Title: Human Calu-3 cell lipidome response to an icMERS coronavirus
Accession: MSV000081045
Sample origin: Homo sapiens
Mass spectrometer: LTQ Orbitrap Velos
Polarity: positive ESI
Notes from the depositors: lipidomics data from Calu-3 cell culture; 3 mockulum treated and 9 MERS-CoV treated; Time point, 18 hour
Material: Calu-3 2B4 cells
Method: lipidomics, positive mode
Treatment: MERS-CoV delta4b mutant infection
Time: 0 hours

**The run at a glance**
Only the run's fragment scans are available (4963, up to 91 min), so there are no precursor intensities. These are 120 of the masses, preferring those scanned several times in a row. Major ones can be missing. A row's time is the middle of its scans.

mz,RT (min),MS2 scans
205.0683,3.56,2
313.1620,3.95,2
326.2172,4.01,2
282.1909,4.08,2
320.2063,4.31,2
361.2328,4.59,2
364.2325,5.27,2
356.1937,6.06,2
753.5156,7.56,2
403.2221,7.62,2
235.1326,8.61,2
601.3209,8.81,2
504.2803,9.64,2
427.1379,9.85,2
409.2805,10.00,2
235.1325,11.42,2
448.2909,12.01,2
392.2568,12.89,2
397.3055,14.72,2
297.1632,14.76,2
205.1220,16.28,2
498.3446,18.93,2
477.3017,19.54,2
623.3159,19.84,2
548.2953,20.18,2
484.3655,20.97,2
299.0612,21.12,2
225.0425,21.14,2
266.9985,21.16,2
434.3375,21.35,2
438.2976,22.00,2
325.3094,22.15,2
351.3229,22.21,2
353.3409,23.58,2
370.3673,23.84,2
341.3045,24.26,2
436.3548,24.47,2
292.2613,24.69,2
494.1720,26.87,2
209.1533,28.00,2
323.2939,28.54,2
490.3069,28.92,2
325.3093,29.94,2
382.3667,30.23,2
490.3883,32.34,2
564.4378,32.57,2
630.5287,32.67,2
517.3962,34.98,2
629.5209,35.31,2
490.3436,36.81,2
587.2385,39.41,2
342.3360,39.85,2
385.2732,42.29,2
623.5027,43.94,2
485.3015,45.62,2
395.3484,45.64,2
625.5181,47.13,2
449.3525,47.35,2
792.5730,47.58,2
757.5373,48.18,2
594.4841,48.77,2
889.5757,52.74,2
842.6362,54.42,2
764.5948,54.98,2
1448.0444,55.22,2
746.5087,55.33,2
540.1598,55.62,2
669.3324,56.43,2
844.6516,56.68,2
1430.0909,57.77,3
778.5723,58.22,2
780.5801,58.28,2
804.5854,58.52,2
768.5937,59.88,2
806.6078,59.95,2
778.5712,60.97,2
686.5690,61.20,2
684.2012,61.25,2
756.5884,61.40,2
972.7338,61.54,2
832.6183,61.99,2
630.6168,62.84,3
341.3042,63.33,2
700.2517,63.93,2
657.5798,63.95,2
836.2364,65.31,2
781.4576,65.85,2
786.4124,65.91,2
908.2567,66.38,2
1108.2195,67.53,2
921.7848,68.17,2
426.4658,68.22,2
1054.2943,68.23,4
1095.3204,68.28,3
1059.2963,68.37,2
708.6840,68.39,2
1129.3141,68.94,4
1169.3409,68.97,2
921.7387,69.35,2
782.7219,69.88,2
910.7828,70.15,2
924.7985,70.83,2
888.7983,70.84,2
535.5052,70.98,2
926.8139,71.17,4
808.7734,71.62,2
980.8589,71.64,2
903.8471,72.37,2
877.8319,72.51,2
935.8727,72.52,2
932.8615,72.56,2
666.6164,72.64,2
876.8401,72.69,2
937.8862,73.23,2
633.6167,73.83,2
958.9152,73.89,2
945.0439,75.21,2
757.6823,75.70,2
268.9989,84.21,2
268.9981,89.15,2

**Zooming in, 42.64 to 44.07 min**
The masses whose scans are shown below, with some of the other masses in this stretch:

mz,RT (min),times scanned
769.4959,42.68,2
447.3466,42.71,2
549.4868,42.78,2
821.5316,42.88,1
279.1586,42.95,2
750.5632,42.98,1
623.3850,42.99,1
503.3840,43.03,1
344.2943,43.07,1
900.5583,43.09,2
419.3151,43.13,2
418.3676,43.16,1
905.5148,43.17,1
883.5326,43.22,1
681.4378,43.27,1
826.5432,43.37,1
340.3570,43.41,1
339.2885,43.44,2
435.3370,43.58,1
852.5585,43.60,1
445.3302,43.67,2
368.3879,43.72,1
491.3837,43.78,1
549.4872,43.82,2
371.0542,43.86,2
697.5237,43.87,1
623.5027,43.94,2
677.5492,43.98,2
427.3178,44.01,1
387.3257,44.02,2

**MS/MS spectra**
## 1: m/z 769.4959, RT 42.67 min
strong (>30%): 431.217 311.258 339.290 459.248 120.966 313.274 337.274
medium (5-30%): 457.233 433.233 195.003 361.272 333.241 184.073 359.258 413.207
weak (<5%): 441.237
Tentative composition C40H75NaO10P+. Estimated probability 0.69. Likely class: Glycerophospholipids.

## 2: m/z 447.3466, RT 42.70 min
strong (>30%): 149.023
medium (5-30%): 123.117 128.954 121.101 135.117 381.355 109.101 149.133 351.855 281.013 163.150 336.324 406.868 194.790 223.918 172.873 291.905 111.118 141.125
Tentatively Didecyl phthalate, CCCCCCCCCCOC(=O)c1ccccc1C(=O)OCCCCCCCCCC or a related isomer (C28H46O4, [M+H]+). Estimated probability 0.55. Likely class: Benzene and substituted derivatives.
Candidates for C28H46O4 [M+H]+, with the chance of each:
  Didecyl phthalate, CCCCCCCCCCOC(=O)c1ccccc1C(=O)OCCCCCCCCCC: 0.07
  bis(2-propylheptyl) benzene-1,2-dicarboxylate, CCCCCC(CCC)COC(=O)c1ccccc1C(=O)OCC(CCC)CCCCC: 0.05
  not listed: 0.88

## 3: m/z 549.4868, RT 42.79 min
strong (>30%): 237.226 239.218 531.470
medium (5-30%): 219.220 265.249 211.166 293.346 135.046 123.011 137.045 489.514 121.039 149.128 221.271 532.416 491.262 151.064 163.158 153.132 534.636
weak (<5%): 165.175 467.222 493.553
Tentative composition C35H65O4+. A better scan would help confirm this. Much of the strong signal is not assigned to this ion.

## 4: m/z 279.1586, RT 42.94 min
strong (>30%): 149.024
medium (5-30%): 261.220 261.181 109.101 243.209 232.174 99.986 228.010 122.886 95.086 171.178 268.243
Ion C16H23O4+, likely [M+H]+ of C16H22O4; structure open. Estimated probability 0.90. Likely class: Benzene and substituted derivatives.
Candidates for C16H22O4 [M+H]+, with the chance of each:
  Dibutyl phthalate, CCCCOC(=O)c1ccccc1C(=O)OCCCC: 0.12
  Octyl hydrogen phthalate, CCCCCCCCOC(=O)c1ccccc1C(=O)O: 0.04
  Diisobutyl phthalate, CC(C)COC(=O)c1ccccc1C(=O)OCC(C)C: 0.04
  not listed: 0.80

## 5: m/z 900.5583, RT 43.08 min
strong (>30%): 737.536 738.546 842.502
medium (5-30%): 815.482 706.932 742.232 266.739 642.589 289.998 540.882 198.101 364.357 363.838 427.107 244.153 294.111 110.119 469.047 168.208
Tentative composition C47H83NO13P+. Another ion of the same compound would help confirm this. Estimated probability 0.69.

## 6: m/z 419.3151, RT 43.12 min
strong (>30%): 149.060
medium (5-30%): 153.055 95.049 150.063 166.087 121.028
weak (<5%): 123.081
Ion C26H43O4+, likely [M+H]+ of C26H42O4; structure open. Estimated probability 0.86.

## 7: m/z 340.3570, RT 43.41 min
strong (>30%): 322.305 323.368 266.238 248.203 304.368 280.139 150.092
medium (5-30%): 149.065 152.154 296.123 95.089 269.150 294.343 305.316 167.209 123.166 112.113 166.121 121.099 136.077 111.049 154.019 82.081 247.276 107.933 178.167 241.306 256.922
By mass alone: 136.077 C8H10NO+. No formula scored well. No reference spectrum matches.

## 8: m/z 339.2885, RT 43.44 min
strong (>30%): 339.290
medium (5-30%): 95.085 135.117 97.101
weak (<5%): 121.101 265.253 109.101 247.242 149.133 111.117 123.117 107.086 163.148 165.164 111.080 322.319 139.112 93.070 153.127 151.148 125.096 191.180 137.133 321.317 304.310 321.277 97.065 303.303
The ion is C21H39O3+. Estimated probability 1.00.

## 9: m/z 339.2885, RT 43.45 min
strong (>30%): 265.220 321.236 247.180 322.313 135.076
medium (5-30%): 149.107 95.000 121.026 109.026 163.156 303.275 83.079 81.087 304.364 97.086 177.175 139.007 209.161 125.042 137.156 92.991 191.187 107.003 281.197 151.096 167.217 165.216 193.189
Tentative composition C21H39O3+. A better scan would help confirm this. Much of the strong signal is not assigned to this ion.

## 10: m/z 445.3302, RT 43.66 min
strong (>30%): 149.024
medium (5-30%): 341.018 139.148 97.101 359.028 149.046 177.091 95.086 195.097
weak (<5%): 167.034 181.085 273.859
Ion C28H45O4+, likely [M+H]+ of C28H44O4; structure open. Estimated probability 0.81.
Candidates for C28H44O4 [M+H]+, with the chance of each:
  CCCCCCC=CCCOC(=O)c1ccccc1C(=O)OCCCCCCCCCC (in silico): 0.11
  not listed: 0.89

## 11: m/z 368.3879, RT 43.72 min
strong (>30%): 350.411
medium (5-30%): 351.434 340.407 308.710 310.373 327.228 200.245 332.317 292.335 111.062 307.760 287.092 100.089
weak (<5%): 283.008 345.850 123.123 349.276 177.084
Tentative composition C24H50NO+. A better scan would help confirm this. Much of the strong signal is not assigned to this ion.

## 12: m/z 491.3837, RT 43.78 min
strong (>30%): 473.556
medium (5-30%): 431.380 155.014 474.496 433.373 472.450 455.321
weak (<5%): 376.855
Tentative composition C29H51N2O4+. A better scan would help confirm this. Much of the strong signal is not assigned to this ion.

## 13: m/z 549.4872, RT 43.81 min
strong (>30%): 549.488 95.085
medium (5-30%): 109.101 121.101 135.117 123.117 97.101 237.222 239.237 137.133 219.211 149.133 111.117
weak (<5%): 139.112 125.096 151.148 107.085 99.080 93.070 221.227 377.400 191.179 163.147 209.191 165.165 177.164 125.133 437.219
The ion is C35H65O4+. Estimated probability 0.99. Likely class: Glycerolipids.

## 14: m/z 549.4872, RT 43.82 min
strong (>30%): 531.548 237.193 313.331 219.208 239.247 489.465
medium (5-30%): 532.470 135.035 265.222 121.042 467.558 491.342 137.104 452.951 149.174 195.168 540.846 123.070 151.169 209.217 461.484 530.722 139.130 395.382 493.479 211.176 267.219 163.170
The ion is C35H65O4+. A better scan would help confirm this. Much of the strong signal is not assigned to this ion.

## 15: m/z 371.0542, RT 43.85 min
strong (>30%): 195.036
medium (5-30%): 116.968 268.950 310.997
Likely metal adduct ion. Estimated probability 0.78.

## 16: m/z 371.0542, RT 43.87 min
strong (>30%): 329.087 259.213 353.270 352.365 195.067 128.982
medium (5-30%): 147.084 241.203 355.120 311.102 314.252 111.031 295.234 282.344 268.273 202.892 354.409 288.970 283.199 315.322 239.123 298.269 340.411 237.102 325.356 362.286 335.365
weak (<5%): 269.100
Likely metal adduct ion. A better scan would help confirm this. Estimated probability 0.76.

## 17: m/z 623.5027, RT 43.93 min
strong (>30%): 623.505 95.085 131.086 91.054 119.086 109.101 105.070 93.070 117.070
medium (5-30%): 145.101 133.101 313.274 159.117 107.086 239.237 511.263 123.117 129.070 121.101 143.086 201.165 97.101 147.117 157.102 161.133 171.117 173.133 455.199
Ion C41H67O4+, likely [M+H-H2O]+ of C41H68O5; structure open. Estimated probability 0.96. Likely class: Glycerolipids.

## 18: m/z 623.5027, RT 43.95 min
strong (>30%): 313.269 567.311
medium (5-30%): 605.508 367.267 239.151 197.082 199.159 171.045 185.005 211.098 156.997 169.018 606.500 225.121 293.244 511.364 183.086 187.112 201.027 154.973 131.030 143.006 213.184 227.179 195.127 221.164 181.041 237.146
The ion is C41H67O4+. A better scan would help confirm this. Much of the strong signal is not assigned to this ion.

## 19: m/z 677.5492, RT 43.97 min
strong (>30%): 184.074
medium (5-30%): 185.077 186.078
Likely inorganic or metal-containing ion. A better scan would help confirm this. Estimated probability 0.78.

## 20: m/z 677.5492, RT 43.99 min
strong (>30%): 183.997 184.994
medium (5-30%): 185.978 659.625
Likely inorganic or metal-containing ion. A better scan would help confirm this. Estimated probability 0.78.

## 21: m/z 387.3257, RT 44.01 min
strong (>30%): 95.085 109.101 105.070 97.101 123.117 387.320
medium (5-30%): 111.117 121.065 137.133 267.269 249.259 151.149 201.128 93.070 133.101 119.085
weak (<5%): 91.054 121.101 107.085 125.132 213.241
The ion is C26H43O2+. Estimated probability 0.99.
Candidates for C26H42O2 [M+H]+, with the chance of each:
  2-phenylethenyl octadecanoate, CCCCCCCCCCCCCCCCCC(=O)OC=Cc1ccccc1: 0.39
  1-Phenyl-1,3-eicosanedione, CCCCCCCCCCCCCCCCCC(=O)CC(=O)c1ccccc1: 0.13
  (4-ethenylphenyl) octadecanoate, C=Cc1ccc(OC(=O)CCCCCCCCCCCCCCCCC)cc1: 0.07
  not listed: 0.41

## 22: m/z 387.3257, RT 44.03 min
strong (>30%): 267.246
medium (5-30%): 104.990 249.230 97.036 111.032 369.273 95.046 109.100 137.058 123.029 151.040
The ion is C26H43O2+. A better scan would help confirm this. Much of the strong signal is not assigned to this ion.

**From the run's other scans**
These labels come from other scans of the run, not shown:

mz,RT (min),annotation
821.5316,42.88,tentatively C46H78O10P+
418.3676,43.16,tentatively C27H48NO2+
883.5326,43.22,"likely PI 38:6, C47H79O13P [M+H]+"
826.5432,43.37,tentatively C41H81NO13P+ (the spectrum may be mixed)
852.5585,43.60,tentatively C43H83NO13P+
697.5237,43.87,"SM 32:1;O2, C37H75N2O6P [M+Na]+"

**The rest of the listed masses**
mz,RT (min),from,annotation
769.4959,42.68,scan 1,tentatively C40H75NaO10P+
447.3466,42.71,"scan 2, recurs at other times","tentatively Didecyl phthalate or an isomer, C28H46O4 [M+H]+, usually a lab contaminant (perhaps background, or a peak's tail)"
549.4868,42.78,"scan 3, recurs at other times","tentatively C35H65O4+ (the spectrum may be mixed) (perhaps background, or a peak's tail)"
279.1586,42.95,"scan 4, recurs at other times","probably C16H22O4 [M+H]+ (perhaps background, or a peak's tail)"
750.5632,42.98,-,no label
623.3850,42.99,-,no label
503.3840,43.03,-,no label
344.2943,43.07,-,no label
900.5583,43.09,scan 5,tentatively C47H83NO13P+
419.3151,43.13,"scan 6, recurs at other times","probably C26H42O4 [M+H]+ (perhaps background, or a peak's tail)"
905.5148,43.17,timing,probably [M+Na]+ of the molecule that gives 883.5326 (likely PI 38:6)
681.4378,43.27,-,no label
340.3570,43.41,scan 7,no label
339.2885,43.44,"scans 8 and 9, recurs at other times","C21H39O3+ (perhaps background, or a peak's tail)"
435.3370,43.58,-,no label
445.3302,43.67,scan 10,probably C28H44O4 [M+H]+
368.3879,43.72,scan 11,tentatively C24H50NO+ (the spectrum may be mixed)
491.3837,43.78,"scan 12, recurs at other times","tentatively C29H51N2O4+ (the spectrum may be mixed) (perhaps background, or a peak's tail)"
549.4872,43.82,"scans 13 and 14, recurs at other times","C35H65O4+ (perhaps background, or a peak's tail)"
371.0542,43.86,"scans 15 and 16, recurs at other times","probably a metal adduct ion (perhaps background, or a peak's tail)"
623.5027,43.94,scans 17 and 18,probably C41H68O5 [M+H-H2O]+
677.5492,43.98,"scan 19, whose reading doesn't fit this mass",no label
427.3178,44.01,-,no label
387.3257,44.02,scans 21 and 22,C26H43O2+

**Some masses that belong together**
- At 43.22 min, 2 masses probably come from one molecule, likely PI 38:6 (C47H79O13P): 883.5326 [M+H]+ and 905.5148 [M+Na]+.